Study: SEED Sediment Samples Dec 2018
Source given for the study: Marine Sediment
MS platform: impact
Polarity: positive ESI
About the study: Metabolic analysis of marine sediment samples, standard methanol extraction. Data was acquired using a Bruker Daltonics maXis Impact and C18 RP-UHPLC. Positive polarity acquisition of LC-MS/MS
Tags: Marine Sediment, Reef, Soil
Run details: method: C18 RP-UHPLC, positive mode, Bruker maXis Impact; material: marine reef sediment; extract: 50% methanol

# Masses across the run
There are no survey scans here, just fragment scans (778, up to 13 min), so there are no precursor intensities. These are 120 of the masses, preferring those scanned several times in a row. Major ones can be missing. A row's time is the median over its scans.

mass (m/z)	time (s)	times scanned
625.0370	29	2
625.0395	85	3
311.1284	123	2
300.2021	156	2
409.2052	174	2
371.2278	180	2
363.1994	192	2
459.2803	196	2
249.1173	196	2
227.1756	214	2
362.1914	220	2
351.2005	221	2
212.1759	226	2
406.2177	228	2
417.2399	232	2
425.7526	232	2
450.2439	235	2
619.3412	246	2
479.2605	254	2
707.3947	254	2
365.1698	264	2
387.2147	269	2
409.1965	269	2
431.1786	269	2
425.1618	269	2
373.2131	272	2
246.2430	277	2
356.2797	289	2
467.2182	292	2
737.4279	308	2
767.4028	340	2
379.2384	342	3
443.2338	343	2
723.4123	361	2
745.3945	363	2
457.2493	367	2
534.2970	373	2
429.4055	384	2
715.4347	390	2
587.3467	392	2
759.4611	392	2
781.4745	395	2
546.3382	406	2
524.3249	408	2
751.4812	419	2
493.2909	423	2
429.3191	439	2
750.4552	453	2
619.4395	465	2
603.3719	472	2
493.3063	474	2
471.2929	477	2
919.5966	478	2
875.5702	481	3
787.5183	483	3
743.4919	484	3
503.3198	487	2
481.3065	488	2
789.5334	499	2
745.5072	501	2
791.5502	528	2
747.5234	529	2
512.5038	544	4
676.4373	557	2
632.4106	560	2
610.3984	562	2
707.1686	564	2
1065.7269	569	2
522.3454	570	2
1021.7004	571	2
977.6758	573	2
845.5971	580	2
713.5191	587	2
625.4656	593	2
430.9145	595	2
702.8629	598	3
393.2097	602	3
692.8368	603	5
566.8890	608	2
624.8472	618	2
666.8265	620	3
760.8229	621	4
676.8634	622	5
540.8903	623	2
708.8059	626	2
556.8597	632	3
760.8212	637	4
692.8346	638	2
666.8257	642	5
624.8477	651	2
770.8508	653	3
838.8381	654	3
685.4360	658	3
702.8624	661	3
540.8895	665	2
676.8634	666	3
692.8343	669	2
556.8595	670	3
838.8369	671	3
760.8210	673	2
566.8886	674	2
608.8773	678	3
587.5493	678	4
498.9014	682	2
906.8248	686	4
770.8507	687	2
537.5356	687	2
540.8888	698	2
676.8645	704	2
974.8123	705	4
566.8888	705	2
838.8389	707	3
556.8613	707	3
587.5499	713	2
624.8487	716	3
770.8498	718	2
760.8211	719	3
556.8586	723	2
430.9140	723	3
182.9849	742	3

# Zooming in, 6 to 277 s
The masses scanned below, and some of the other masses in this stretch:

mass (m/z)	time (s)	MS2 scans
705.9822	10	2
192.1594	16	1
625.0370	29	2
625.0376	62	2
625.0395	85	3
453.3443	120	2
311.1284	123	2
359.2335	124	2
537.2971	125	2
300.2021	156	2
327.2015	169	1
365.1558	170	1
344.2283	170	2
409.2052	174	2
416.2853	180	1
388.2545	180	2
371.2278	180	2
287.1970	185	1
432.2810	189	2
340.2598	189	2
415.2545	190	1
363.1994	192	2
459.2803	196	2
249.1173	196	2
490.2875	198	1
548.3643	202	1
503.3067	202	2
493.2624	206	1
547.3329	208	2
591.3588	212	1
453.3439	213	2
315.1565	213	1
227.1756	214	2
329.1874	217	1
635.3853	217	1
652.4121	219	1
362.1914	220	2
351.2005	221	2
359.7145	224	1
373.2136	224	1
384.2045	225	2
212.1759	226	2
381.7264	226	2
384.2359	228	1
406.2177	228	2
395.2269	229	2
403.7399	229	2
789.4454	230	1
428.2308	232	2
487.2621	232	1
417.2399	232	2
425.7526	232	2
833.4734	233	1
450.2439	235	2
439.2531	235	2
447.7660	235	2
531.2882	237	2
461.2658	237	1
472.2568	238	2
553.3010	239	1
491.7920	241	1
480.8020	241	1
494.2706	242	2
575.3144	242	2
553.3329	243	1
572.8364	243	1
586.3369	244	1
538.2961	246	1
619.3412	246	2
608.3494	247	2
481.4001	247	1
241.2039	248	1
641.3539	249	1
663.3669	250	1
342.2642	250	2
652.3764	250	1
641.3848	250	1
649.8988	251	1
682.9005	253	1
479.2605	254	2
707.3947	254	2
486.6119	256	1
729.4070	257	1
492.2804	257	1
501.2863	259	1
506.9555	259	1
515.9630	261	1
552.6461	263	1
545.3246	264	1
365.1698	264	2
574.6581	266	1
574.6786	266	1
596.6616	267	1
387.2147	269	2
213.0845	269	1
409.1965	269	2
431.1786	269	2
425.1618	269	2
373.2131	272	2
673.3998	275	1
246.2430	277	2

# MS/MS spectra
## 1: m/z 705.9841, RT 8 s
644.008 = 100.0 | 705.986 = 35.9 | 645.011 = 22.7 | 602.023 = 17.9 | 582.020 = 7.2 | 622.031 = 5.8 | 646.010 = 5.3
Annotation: No formula scored well. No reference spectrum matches.

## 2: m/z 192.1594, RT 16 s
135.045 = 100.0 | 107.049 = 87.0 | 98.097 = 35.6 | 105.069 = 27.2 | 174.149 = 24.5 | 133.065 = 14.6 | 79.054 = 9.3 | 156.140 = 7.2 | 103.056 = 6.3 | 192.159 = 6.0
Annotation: Ion formula probably C9H22NO3+. Much of the strong signal is not assigned to this ion.

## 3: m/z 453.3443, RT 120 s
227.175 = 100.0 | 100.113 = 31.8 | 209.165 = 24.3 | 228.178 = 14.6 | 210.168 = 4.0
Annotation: The ion is C24H45N4O4+.
Assigned peaks:
- m/z 100.113 C6H14N+
- m/z 209.165 C12H21N2O+
- m/z 227.175 C12H23N2O2+

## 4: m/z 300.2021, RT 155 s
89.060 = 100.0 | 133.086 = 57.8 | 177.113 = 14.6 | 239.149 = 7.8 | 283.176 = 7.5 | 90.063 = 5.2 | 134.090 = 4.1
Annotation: Best structure, with high confidence: Hexaethylene glycol, OCCOCCOCCOCCOCCOCCO (C12H26O7, [M+NH4]+).
Assigned peaks:
- m/z 89.060 C4H9O2+ (piece *CCOCCO)
- m/z 133.086 C6H13O3+ (piece *CCOCCOCCO)
- m/z 239.149 C10H23O6+ (piece *OCCOCCOCCOCCOCCO)
- m/z 283.176 C12H27O7+ (NH3 lost)
Chance of each structure for C12H26O7 [M+NH4]+:
- Hexaethylene glycol, OCCOCCOCCOCCOCCOCCO: 0.93
- none of these: 0.07

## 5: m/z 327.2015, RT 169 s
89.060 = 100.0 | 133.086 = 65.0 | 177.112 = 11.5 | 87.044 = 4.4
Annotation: Best structure, with high confidence: heptaethylene glycol, OCCOCCOCCOCCOCCOCCOCCO (C14H30O8, [M+H]+).
Assigned peaks:
- m/z 87.044 C4H7O2+
- m/z 89.060 C4H9O2+ (piece *CCOCCO)
- m/z 133.086 C6H13O3+ (piece *CCOCCOCCO)
- m/z 177.112 C8H17O4+ (piece *CCOCCOCCOCCO)
Chance of each structure for C14H30O8 [M+H]+:
- heptaethylene glycol, OCCOCCOCCOCCOCCOCCOCCO: 0.98
- none of these: 0.02

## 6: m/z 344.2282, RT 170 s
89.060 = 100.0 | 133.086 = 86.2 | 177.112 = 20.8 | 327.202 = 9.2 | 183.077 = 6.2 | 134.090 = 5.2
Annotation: Appears at about the same time as scan 5, and the two masses fit one molecule, C14H30O8, as [M+H]+ there and [M+NH4]+ here. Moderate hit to heptaethylene glycol, OCCOCCOCCOCCOCCOCCOCCO; C14H30O8 as [M+NH4]+. The formula is firmer than the structure.
Assigned peaks:
- m/z 89.060 C4H9O2+
- m/z 133.086 C6H13O3+

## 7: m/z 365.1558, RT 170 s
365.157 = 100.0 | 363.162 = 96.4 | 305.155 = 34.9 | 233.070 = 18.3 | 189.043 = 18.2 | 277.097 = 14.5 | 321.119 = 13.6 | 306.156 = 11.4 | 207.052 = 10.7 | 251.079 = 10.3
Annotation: Ion formula probably C14H30KO8+. This ion alone may not settle the call. Much of the strong signal is not assigned to this ion.

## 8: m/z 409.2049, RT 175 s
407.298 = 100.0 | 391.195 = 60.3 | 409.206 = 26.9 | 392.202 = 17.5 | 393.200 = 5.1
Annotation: Ion formula probably C23H29N4OS+. This scan alone may not settle the call.

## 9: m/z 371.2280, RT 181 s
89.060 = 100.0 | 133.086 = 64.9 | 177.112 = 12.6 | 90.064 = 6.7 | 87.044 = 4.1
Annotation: Best structure, with high confidence: Octaethylene glycol, OCCOCCOCCOCCOCCOCCOCCOCCO (C16H34O9, [M+H]+).
Assigned peaks:
- m/z 87.044 C4H7O2+
- m/z 89.060 C4H9O2+ (piece *CCOCCO)
- m/z 133.086 C6H13O3+ (piece *CCOCCOCCO)
- m/z 177.112 C8H17O4+ (piece *CCOCCOCCOCCO)
Chance of each structure for C16H34O9 [M+H]+:
- Octaethylene glycol, OCCOCCOCCOCCOCCOCCOCCOCCO: 0.92
- none of these: 0.08

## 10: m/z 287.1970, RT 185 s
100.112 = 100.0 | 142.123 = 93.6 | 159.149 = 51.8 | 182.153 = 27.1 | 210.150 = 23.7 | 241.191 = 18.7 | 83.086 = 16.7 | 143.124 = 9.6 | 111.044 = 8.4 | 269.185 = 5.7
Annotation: Ion C14H27N2O4+, likely [M+H]+ of C14H26N2O4; structure open. Likely class: Fatty Acyls.
Assigned peaks:
- m/z 83.086 C6H11+
- m/z 100.112 C6H14N+
- m/z 111.044 C6H7O2+
- m/z 142.123 C8H16NO+
- m/z 159.149 C8H19N2O+
- m/z 182.153 C11H20NO+
- m/z 241.191 C13H25N2O2+ (CH2O2 lost)
- m/z 269.185 C14H25N2O3+ (H2O lost)
Chance of each structure for C14H26N2O4 [M+H]+:
- CC(=O)NCCCCCCNC(=O)CCCCC(=O)O (in silico): 0.23
- none of these: 0.77

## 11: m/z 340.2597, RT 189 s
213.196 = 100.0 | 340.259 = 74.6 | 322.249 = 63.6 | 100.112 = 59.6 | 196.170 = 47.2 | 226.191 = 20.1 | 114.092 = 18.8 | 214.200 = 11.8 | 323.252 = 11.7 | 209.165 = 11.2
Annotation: Ion C18H34N3O3+, likely [M+H]+ of C18H33N3O3; structure open.
Assigned peaks:
- m/z 100.112 C6H14N+
- m/z 114.092 C6H12NO+
- m/z 196.170 C12H22NO+
- m/z 209.165 C12H21N2O+
- m/z 213.196 C12H25N2O+
- m/z 226.191 C12H24N3O+
- m/z 322.249 C18H32N3O2+ (H2O lost)
- m/z 340.259 C18H34N3O3+ (precursor)
Chance of each structure for C18H33N3O3 [M+H]+:
- O=C1CCCCCNC(=O)CCCCC(=O)NCCCCCCN1 (in silico): 0.17
- O=C1CCCCCNC(=O)CCCCCNC(=O)CCCCCN1: 0.12
- none of these: 0.71

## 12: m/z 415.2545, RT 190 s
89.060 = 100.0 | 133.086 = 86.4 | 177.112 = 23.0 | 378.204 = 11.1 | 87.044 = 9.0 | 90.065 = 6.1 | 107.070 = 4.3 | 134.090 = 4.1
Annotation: Best structure, with high confidence: Nonaethylene glycol, OCCOCCOCCOCCOCCOCCOCCOCCOCCO (C18H38O10, [M+H]+). Likely class: Organooxygen compounds.
Assigned peaks:
- m/z 87.044 C4H7O2+
- m/z 89.060 C4H9O2+ (piece *CCOCCO)
- m/z 107.070 C4H11O3+ (piece *OCCOCCO)
- m/z 133.086 C6H13O3+ (piece *CCOCCOCCO)
- m/z 177.112 C8H17O4+ (piece *CCOCCOCCOCCO)
Chance of each structure for C18H38O10 [M+H]+:
- Nonaethylene glycol, OCCOCCOCCOCCOCCOCCOCCOCCOCCO: 0.92
- none of these: 0.08

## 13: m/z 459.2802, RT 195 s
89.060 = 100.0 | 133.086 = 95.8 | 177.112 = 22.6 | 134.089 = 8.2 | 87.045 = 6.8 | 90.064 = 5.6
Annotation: Best structure, with high confidence: decaethylene glycol, OCCOCCOCCOCCOCCOCCOCCOCCOCCOCCO (C20H42O11, [M+H]+).
Assigned peaks:
- m/z 87.045 C4H7O2+
- m/z 89.060 C4H9O2+ (piece *CCOCCO)
- m/z 133.086 C6H13O3+ (piece *CCOCCOCCO)
- m/z 177.112 C8H17O4+ (piece *CCOCCOCCOCCO)
Chance of each structure for C20H42O11 [M+H]+:
- decaethylene glycol, OCCOCCOCCOCCOCCOCCOCCOCCOCCOCCO: 0.91
- none of these: 0.09

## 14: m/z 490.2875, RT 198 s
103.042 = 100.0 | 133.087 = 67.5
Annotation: The ion is C20H44NO12+. This scan alone may not settle the call.

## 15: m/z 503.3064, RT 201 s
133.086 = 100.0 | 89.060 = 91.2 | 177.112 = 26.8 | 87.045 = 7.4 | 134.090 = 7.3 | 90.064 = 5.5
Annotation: [M+H]+ of undecaethylene glycol (C22H46O12); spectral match. C(CO)OCCOCCOCCOCCOCCOCCOCCOCCOCCOCCO.
Assigned peaks:
- m/z 87.045 C4H7O2+
- m/z 89.060 C4H9O2+ (piece *CCOCCO)
- m/z 133.086 C6H13O3+ (piece *CCOCCOCCO)
- m/z 177.112 C8H17O4+ (piece *CCOCCOCCOCCO)

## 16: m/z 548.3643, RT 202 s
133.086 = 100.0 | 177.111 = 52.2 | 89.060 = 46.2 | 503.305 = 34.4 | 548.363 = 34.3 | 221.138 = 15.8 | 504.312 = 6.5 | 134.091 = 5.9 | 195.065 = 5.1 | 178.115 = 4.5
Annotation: Ion C24H54NO12+, likely [M+NH4]+ of C24H50O12; structure open.
Assigned peaks:
- m/z 89.060 C4H9O2+
- m/z 133.086 C6H13O3+
- m/z 177.111 C8H17O4+
- m/z 195.065 C10H11O4+
- m/z 221.138 C10H21O5+
- m/z 503.305 C22H47O12+ (C2H7N lost)
- m/z 548.363 C24H54NO12+ (precursor)
Chance of each structure for C24H50O12 [M+NH4]+:
- CCOCCOCCOCCOCCOCCOCCOCCOCCOCCOCCOCCO (in silico): 0.13
- none of these: 0.87

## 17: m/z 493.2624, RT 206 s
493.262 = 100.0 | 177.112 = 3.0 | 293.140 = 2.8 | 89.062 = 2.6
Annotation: The ion is C21H42NaO11+. This ion alone may not settle the call.

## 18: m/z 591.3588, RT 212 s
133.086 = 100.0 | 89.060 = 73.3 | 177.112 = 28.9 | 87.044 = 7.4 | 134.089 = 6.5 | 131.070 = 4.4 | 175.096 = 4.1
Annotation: Level 2: HO-PEG13-OH | C26H54O14 | [M+H]+ | C(COCCO)OCCOCCOCCOCCOCCOCCOCCOCCOCCOCCOCCO.
Assigned peaks:
- m/z 87.044 C4H7O2+
- m/z 89.060 C4H9O2+ (piece *CCOCCO)
- m/z 131.070 C6H11O3+
- m/z 133.086 C6H13O3+ (piece *CCOCCOCCO)
- m/z 175.096 C8H15O4+
- m/z 177.112 C8H17O4+ (piece *CCOCCOCCOCCO)

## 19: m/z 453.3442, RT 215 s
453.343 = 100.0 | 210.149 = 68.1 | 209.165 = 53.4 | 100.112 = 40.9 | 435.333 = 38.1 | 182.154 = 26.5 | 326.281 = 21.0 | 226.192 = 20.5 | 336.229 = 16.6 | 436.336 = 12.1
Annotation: The ion is C24H45N4O4+.
Assigned peaks:
- m/z 100.112 C6H14N+
- m/z 182.154 C11H20NO+
- m/z 209.165 C12H21N2O+
- m/z 210.149 C12H20NO2+
- m/z 226.192 C12H24N3O+
- m/z 326.281 C18H36N3O2+
- m/z 336.229 C18H30N3O3+
- m/z 435.333 C24H43N4O3+ (H2O lost)
- m/z 453.343 C24H45N4O4+ (precursor)

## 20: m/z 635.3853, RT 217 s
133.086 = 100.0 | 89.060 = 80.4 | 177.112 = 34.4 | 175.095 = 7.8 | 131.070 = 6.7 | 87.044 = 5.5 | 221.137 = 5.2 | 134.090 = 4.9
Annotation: Likely HO-PEG14-OH, OCCOCCOCCOCCOCCOCCOCCOCCOCCOCCOCCOCCOCCOCCO (C28H58O15, [M+H]+).
Assigned peaks:
- m/z 87.044 C4H7O2+
- m/z 89.060 C4H9O2+ (piece *CCOCCO)
- m/z 131.070 C6H11O3+
- m/z 133.086 C6H13O3+ (piece *CCOCCOCCO)
- m/z 177.112 C8H17O4+ (piece *CCOCCOCCOCCO)
- m/z 221.137 C10H21O5+ (piece *CCOCCOCCOCCOCCO)
Chance of each structure for C28H58O15 [M+H]+:
- HO-PEG14-OH, OCCOCCOCCOCCOCCOCCOCCOCCOCCOCCOCCOCCOCCOCCO: 0.82
- none of these: 0.18

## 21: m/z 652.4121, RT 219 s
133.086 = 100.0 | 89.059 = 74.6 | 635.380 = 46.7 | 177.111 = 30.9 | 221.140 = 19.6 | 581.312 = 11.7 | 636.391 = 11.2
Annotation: Comes out with scan 20, and together they fit one molecule, C28H58O15, as [M+H]+ there and [M+NH4]+ here. Likely HO-PEG14-OH, OCCOCCOCCOCCOCCOCCOCCOCCOCCOCCOCCOCCOCCOCCO (C28H58O15, [M+NH4]+).
Assigned peaks:
- m/z 89.059 C4H9O2+ (piece *CCOCCO)
- m/z 133.086 C6H13O3+ (piece *CCOCCOCCO)
- m/z 221.140 C13H19NO2+•
Chance of each structure for C28H58O15 [M+NH4]+:
- HO-PEG14-OH, OCCOCCOCCOCCOCCOCCOCCOCCOCCOCCOCCOCCOCCOCCO: 0.84
- none of these: 0.16

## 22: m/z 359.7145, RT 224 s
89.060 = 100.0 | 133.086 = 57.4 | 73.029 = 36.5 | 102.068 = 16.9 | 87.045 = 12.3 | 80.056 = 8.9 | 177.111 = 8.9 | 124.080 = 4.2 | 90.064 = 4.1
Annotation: Small ions: 133.086 C6H13O3+, 73.029 C3H5O2+. Commonly read as 133.086 (polyethylene glycol unit), though other structures fit. No formula scored well. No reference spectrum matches.

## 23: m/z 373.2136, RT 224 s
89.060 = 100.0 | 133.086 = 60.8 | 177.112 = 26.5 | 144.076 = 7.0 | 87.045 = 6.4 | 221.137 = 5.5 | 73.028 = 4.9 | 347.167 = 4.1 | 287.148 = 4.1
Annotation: Likely magnesium adduct ion: MgC17H35NO4S+.

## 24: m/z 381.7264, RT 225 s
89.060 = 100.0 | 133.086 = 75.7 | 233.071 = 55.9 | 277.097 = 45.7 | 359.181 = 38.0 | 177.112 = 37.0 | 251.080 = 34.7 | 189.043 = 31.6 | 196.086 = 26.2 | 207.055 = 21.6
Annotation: Small ions: 133.086 C6H13O3+, 89.060 C4H9O2+. Commonly read as 133.086 (polyethylene glycol unit), 89.060 (polyethylene glycol unit), though other structures fit. No formula scored well. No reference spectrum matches.

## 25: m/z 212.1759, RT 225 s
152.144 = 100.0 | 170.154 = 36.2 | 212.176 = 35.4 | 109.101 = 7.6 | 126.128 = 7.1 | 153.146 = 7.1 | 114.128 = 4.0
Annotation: Ion C11H22N3O+, likely [M+H]+ of C11H21N3O; structure open.
Assigned peaks:
- m/z 109.101 C8H13+
- m/z 114.128 C7H16N+ (C4H6N2O lost)
- m/z 126.128 C8H16N+ (C3H6N2O lost)
- m/z 152.144 C10H18N+ (CH4N2O lost)
- m/z 170.154 C10H20NO+ (CH2N2 lost)
- m/z 212.176 C11H22N3O+ (precursor)
Chance of each structure for C11H21N3O [M+H]+:
- 6-epi-monanchorin, CCCCCC1OC2CCC1NC(=N)N2: 0.41
- 5-pentyl-9-oxa-2,4-diazabicyclo[4.2.1]non-2-en-3-amine, CCCCCC1N=C(N)NC2CCC1O2: 0.13
- none of these: 0.46

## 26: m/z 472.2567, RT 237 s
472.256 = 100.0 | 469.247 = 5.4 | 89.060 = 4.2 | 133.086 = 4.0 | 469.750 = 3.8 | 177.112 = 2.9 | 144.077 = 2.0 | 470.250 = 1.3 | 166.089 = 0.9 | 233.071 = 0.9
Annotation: Small ions: 133.086 C6H13O3+, 89.060 C4H9O2+. Commonly read as 133.086 (polyethylene glycol unit), 89.060 (polyethylene glycol unit), though other structures fit. No formula scored well. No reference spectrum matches.

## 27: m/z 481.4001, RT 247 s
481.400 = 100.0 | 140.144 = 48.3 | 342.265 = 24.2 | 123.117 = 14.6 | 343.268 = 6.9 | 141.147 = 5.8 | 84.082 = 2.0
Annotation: [M+H]+ of C28H52N2O4; best candidate, uncertain: Bis(2,2,6,6-tetramethyl-4-piperidyl)sebacate, CC1(C)CC(OC(=O)CCCCCCCCC(=O)OC2CC(C)(C)NC(C)(C)C2)CC(C)(C)N1.
Assigned peaks:
- m/z 123.117 C9H15+
- m/z 140.144 C9H18N+
- m/z 342.265 C19H36NO4+
- m/z 481.400 C28H53N2O4+ (precursor)
Chance of each structure for C28H52N2O4 [M+H]+:
- Bis(2,2,6,6-tetramethyl-4-piperidyl)sebacate, CC1(C)CC(OC(=O)CCCCCCCCC(=O)OC2CC(C)(C)NC(C)(C)C2)CC(C)(C)N1: 0.66
- CCCCCCCC(C(=O)OC1CC(C)(C)NC(C)(C)C1)C(=O)OC1CC(C)(C)NC(C)(C)C1: 0.04
- none of these: 0.30

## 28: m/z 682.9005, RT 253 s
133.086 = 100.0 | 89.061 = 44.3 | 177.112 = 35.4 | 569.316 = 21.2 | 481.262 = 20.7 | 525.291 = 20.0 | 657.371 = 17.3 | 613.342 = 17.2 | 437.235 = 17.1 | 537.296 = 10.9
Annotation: Small ions: 133.086 C6H13O3+. Commonly read as 133.086 (polyethylene glycol unit), though other structures fit. No formula scored well. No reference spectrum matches.

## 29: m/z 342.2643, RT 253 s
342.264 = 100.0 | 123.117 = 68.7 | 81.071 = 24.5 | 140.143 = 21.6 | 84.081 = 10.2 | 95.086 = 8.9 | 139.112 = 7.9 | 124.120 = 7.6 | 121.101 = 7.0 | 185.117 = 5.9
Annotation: The ion is C19H36NO4+.
Assigned peaks:
- m/z 81.071 C6H9+
- m/z 84.081 C5H10N+
- m/z 95.086 C7H11+
- m/z 121.101 C9H13+
- m/z 123.117 C9H15+
- m/z 139.112 C9H15O+
- m/z 140.143 C9H18N+
- m/z 185.117 C10H17O3+
- m/z 342.264 C19H36NO4+ (precursor)

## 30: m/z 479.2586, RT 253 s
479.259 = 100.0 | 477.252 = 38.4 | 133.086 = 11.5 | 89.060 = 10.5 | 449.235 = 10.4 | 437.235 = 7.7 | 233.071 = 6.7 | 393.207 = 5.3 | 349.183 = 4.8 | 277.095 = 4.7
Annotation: Small ions: 133.086 C6H13O3+, 89.060 C4H9O2+. Commonly read as 133.086 (polyethylene glycol unit), 89.060 (polyethylene glycol unit), though other structures fit. No formula scored well. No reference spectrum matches.

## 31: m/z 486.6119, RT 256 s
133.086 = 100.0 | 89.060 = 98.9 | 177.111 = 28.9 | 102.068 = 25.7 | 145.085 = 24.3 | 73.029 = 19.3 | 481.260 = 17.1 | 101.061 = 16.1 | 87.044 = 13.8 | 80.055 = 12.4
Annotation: Small ions: 133.086 C6H13O3+, 89.060 C4H9O2+, 87.044 C4H7O2+, 73.029 C3H5O2+. Commonly read as 133.086 (polyethylene glycol unit), 89.060 (polyethylene glycol unit), though other structures fit. No formula scored well. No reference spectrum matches.

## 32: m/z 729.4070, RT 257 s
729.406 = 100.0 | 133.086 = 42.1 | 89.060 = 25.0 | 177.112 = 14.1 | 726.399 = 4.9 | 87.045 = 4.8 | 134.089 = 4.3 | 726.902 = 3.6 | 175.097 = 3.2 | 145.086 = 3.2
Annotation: Small ions: 145.086 C7H13O3+, 133.086 C6H13O3+, 89.060 C4H9O2+. Commonly read as 133.086 (polyethylene glycol unit), 89.060 (polyethylene glycol unit), though other structures fit. No formula scored well. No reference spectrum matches.

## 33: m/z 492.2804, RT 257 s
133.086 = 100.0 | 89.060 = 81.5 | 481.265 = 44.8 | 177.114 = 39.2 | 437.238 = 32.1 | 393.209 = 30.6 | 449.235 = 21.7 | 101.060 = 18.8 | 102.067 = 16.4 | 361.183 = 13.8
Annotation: Small ions: 133.086 C6H13O3+, 101.060 C5H9O2+, 89.060 C4H9O2+. Commonly read as 133.086 (polyethylene glycol unit), 89.060 (polyethylene glycol unit), though other structures fit. No formula scored well. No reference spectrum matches.

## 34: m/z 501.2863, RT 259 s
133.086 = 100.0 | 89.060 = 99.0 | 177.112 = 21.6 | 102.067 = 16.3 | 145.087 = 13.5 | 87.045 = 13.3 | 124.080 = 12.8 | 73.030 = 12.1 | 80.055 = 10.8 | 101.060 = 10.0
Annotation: Small ions: 133.086 C6H13O3+, 101.060 C5H9O2+, 89.060 C4H9O2+. Commonly read as 133.086 (polyethylene glycol unit), 89.060 (polyethylene glycol unit), though other structures fit. No formula scored well. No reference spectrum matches.

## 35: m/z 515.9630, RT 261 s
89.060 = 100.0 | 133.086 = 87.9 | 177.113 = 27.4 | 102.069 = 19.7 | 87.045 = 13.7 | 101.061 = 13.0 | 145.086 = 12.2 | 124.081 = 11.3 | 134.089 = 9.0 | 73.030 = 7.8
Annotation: Small ions: 145.086 C7H13O3+, 133.086 C6H13O3+, 89.060 C4H9O2+. Commonly read as 133.086 (polyethylene glycol unit), 89.060 (polyethylene glycol unit), though other structures fit. No formula scored well. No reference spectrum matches.

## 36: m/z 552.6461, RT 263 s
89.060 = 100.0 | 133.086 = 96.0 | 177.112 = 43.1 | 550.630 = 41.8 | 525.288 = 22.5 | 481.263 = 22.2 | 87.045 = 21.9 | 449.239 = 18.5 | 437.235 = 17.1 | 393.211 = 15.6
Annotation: Small ions: 133.086 C6H13O3+, 89.060 C4H9O2+. Commonly read as 133.086 (polyethylene glycol unit), 89.060 (polyethylene glycol unit), though other structures fit. No formula scored well. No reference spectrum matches.

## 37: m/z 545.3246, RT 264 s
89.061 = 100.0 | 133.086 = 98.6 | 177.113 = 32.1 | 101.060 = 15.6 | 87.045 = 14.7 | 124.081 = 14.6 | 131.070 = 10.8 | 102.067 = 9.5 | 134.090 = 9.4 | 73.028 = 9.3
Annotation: Small ions: 133.086 C6H13O3+, 131.070 C6H11O3+, 101.060 C5H9O2+, 73.028 C3H5O2+. Commonly read as 133.086 (polyethylene glycol unit), though other structures fit. No formula scored well. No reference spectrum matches.

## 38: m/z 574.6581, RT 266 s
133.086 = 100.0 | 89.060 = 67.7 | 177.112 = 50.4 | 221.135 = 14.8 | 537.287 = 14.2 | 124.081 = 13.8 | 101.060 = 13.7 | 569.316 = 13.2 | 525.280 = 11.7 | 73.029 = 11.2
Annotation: Small ions: 133.086 C6H13O3+, 101.060 C5H9O2+. Commonly read as 133.086 (polyethylene glycol unit), though other structures fit. No formula scored well. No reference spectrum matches.

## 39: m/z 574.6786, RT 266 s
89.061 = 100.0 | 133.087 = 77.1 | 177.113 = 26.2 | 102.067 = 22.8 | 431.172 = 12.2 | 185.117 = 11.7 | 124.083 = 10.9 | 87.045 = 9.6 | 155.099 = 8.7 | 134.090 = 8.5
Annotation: No formula scored well. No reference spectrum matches.

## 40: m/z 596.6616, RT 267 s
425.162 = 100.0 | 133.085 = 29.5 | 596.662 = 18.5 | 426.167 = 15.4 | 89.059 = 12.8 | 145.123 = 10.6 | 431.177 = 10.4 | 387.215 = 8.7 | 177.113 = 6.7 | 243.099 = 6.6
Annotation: Small ions: 145.123 C8H17O2+, 133.085 C6H13O3+, 89.059 C4H9O2+. Commonly read as 133.085 (polyethylene glycol unit), though other structures fit. No formula scored well. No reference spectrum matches.

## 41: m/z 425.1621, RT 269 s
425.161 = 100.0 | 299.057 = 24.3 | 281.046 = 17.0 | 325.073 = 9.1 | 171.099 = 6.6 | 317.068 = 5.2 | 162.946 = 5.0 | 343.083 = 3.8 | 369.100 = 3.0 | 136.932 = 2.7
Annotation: Likely metal adduct ion.

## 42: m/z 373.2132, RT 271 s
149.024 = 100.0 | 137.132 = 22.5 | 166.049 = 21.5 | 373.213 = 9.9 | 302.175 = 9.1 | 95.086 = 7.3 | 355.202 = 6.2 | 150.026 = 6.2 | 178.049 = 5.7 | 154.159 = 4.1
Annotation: Ion C21H29N2O4+, likely [M+H]+ of C21H28N2O4; structure open.
Assigned peaks:
- m/z 95.086 C7H11+
- m/z 137.132 C10H17+
- m/z 149.024 C8H5O3+
- m/z 154.159 C10H20N+
- m/z 166.049 C8H8NO3+
- m/z 178.049 C9H8NO3+
- m/z 302.175 C18H24NO3+ (C3H5NO lost)
- m/z 355.202 C21H27N2O3+ (H2O lost)
- m/z 373.213 C21H29N2O4+ (precursor)

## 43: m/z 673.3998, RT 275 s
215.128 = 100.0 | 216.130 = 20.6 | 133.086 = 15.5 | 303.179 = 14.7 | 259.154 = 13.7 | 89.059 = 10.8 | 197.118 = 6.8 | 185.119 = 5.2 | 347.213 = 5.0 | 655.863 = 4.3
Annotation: Ion C31H61O15+, likely [M+H]+ of C31H60O15; structure open.
Assigned peaks:
- m/z 89.059 C4H9O2+
- m/z 133.086 C6H13O3+
- m/z 215.128 C11H19O4+
- m/z 259.154 C13H23O5+
- m/z 303.179 C15H27O6+
Chance of each structure for C31H60O15 [M+H]+:
- O=C(O)CCCCCCCC(=O)OCCOCCOCCOCCOCCOCCOCCOCCOCCOCCOCCO (in silico): 0.18
- none of these: 0.82

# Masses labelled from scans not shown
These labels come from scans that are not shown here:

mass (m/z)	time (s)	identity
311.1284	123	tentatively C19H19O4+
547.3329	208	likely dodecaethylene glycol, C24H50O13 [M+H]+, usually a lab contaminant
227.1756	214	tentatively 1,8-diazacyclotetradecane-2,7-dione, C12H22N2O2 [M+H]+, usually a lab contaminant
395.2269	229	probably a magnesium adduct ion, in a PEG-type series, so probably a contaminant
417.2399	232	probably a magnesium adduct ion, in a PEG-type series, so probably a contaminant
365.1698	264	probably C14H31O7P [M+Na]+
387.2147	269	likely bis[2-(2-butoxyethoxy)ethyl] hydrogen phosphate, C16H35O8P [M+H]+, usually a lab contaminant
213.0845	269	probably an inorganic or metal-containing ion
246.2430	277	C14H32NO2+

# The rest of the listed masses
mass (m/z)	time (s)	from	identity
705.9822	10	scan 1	not assigned
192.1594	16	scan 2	tentatively C9H22NO3+ (the spectrum may be mixed)
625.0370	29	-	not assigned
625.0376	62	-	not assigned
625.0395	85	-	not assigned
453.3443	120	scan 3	C24H45N4O4+
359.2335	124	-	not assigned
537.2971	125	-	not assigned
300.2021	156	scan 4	Hexaethylene glycol, C12H26O7 [M+NH4]+, usually a lab contaminant
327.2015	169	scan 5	heptaethylene glycol, C14H30O8 [M+H]+, usually a lab contaminant
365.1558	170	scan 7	tentatively C14H30KO8+ (the spectrum may be mixed)
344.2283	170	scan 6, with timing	probably [M+NH4]+ of the molecule that gives 327.2015 (heptaethylene glycol), usually a lab contaminant
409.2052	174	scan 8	tentatively C23H29N4OS+
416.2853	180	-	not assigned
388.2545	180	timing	probably [M+NH4]+ of the molecule that gives 371.2278 (Octaethylene glycol), usually a lab contaminant
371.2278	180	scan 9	Octaethylene glycol, C16H34O9 [M+H]+, usually a lab contaminant
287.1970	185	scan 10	probably C14H26N2O4 [M+H]+
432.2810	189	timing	probably [M+NH4]+ of the molecule that gives 415.2545 (Nonaethylene glycol), usually a lab contaminant
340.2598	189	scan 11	probably C18H33N3O3 [M+H]+
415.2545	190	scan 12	Nonaethylene glycol, C18H38O10 [M+H]+, usually a lab contaminant
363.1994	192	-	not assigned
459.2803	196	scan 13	decaethylene glycol, C20H42O11 [M+H]+, usually a lab contaminant
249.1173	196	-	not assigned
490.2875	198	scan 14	probably C20H44NO12+
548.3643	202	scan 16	probably C24H50O12 [M+NH4]+
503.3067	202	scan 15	putatively undecaethylene glycol, C22H46O12 [M+H]+, usually a lab contaminant
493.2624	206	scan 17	probably C21H42NaO11+
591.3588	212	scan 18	putatively HO-PEG13-OH, C26H54O14 [M+H]+, usually a lab contaminant
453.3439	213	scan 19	C24H45N4O4+
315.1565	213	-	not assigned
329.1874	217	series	probably an ethoxylated polymer, in a series with steps of C2H4O
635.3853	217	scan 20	likely HO-PEG14-OH, C28H58O15 [M+H]+, usually a lab contaminant
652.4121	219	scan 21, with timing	probably [M+NH4]+ of the molecule that gives 635.3853 (likely HO-PEG14-OH), usually a lab contaminant
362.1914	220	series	probably an ethoxylated polymer, in a series with steps of C2H4O
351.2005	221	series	probably an ethoxylated polymer, in a series with steps of C2H4O
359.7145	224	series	probably an ethoxylated polymer, in a series with steps of C2H4O
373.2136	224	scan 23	probably a magnesium adduct ion, in a PEG-type series, so probably a contaminant
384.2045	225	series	probably an ethoxylated polymer, in a series with steps of C2H4O
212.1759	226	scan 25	probably C11H21N3O [M+H]+
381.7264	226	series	probably an ethoxylated polymer, in a series with steps of C2H4O
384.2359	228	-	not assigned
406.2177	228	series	probably an ethoxylated polymer, in a series with steps of C2H4O
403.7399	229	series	probably an ethoxylated polymer, in a series with steps of C2H4O
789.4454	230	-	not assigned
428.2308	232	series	probably an ethoxylated polymer, in a series with steps of C2H4O
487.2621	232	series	probably an ethoxylated polymer, in a series with steps of C2H4O
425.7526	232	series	probably an ethoxylated polymer, in a series with steps of C2H4O
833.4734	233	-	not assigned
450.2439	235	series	probably an ethoxylated polymer, in a series with steps of C2H4O
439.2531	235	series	probably an ethoxylated polymer, in a series with steps of C2H4O
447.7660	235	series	probably an ethoxylated polymer, in a series with steps of C2H4O
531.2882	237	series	probably an ethoxylated polymer, in a series with steps of C2H4O
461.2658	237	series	probably an ethoxylated polymer, in a series with steps of C2H4O
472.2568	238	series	probably an ethoxylated polymer, in a series with steps of C2H4O
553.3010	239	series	probably an ethoxylated polymer, in a series with steps of C2H4O
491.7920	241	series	probably an ethoxylated polymer, in a series with steps of C2H4O
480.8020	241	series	probably an ethoxylated polymer, in a series with steps of C2H4O
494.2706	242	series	probably an ethoxylated polymer, in a series with steps of C2H4O
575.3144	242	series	probably an ethoxylated polymer, in a series with steps of C2H4O
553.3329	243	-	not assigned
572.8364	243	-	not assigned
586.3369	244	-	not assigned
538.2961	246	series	probably an ethoxylated polymer, in a series with steps of C2H4O
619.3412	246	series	probably an ethoxylated polymer, in a series with steps of C2H4O
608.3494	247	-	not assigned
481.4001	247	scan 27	tentatively Bis(2,2,6,6-tetramethyl-4-piperidyl)sebacate, C28H52N2O4 [M+H]+, usually a lab contaminant
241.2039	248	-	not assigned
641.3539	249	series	probably an ethoxylated polymer, in a series with steps of C2H4O
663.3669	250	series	probably an ethoxylated polymer, in a series with steps of C2H4O
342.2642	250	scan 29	C19H36NO4+
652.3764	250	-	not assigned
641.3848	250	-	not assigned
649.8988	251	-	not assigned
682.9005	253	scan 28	not assigned
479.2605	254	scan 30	not assigned
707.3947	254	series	probably an ethoxylated polymer, in a series with steps of C2H4O
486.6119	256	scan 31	not assigned
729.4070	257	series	probably an ethoxylated polymer, in a series with steps of C2H4O
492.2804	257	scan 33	not assigned
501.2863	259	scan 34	not assigned
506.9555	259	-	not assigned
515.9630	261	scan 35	not assigned
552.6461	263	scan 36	not assigned
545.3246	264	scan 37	not assigned
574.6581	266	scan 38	not assigned
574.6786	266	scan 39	not assigned
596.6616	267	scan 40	not assigned
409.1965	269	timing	probably [M+Na]+ of the molecule that gives 387.2147 (C16H35O8P), usually a lab contaminant
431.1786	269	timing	probably [M+2Na-H]+ of the molecule that gives 387.2147 (C16H35O8P), usually a lab contaminant
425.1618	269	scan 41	probably a metal adduct ion
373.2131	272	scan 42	probably C21H28N2O4 [M+H]+
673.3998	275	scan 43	probably C31H60O15 [M+H]+

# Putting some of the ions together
- At 169 s, 2 masses probably come from one molecule, heptaethylene glycol (C14H30O8), usually a lab contaminant: 327.2015 [M+H]+ and 344.2283 [M+NH4]+.
- At 180 s, 2 masses probably come from one molecule, Octaethylene glycol (C16H34O9), usually a lab contaminant: 371.2278 [M+H]+ and 388.2545 [M+NH4]+.
- At 190 s, 2 masses probably come from one molecule, Nonaethylene glycol (C18H38O10), usually a lab contaminant: 415.2545 [M+H]+ and 432.2810 [M+NH4]+.
- At 217 s, 2 masses probably come from one molecule, likely HO-PEG14-OH (C28H58O15), usually a lab contaminant: 635.3853 [M+H]+ and 652.4121 [M+NH4]+.
- At 269 s, 3 masses probably come from one molecule, likely bis[2-(2-butoxyethoxy)ethyl] hydrogen phosphate (C16H35O8P), usually a lab contaminant: 387.2147 [M+H]+, 409.1965 [M+Na]+ and 431.1786 [M+2Na-H]+.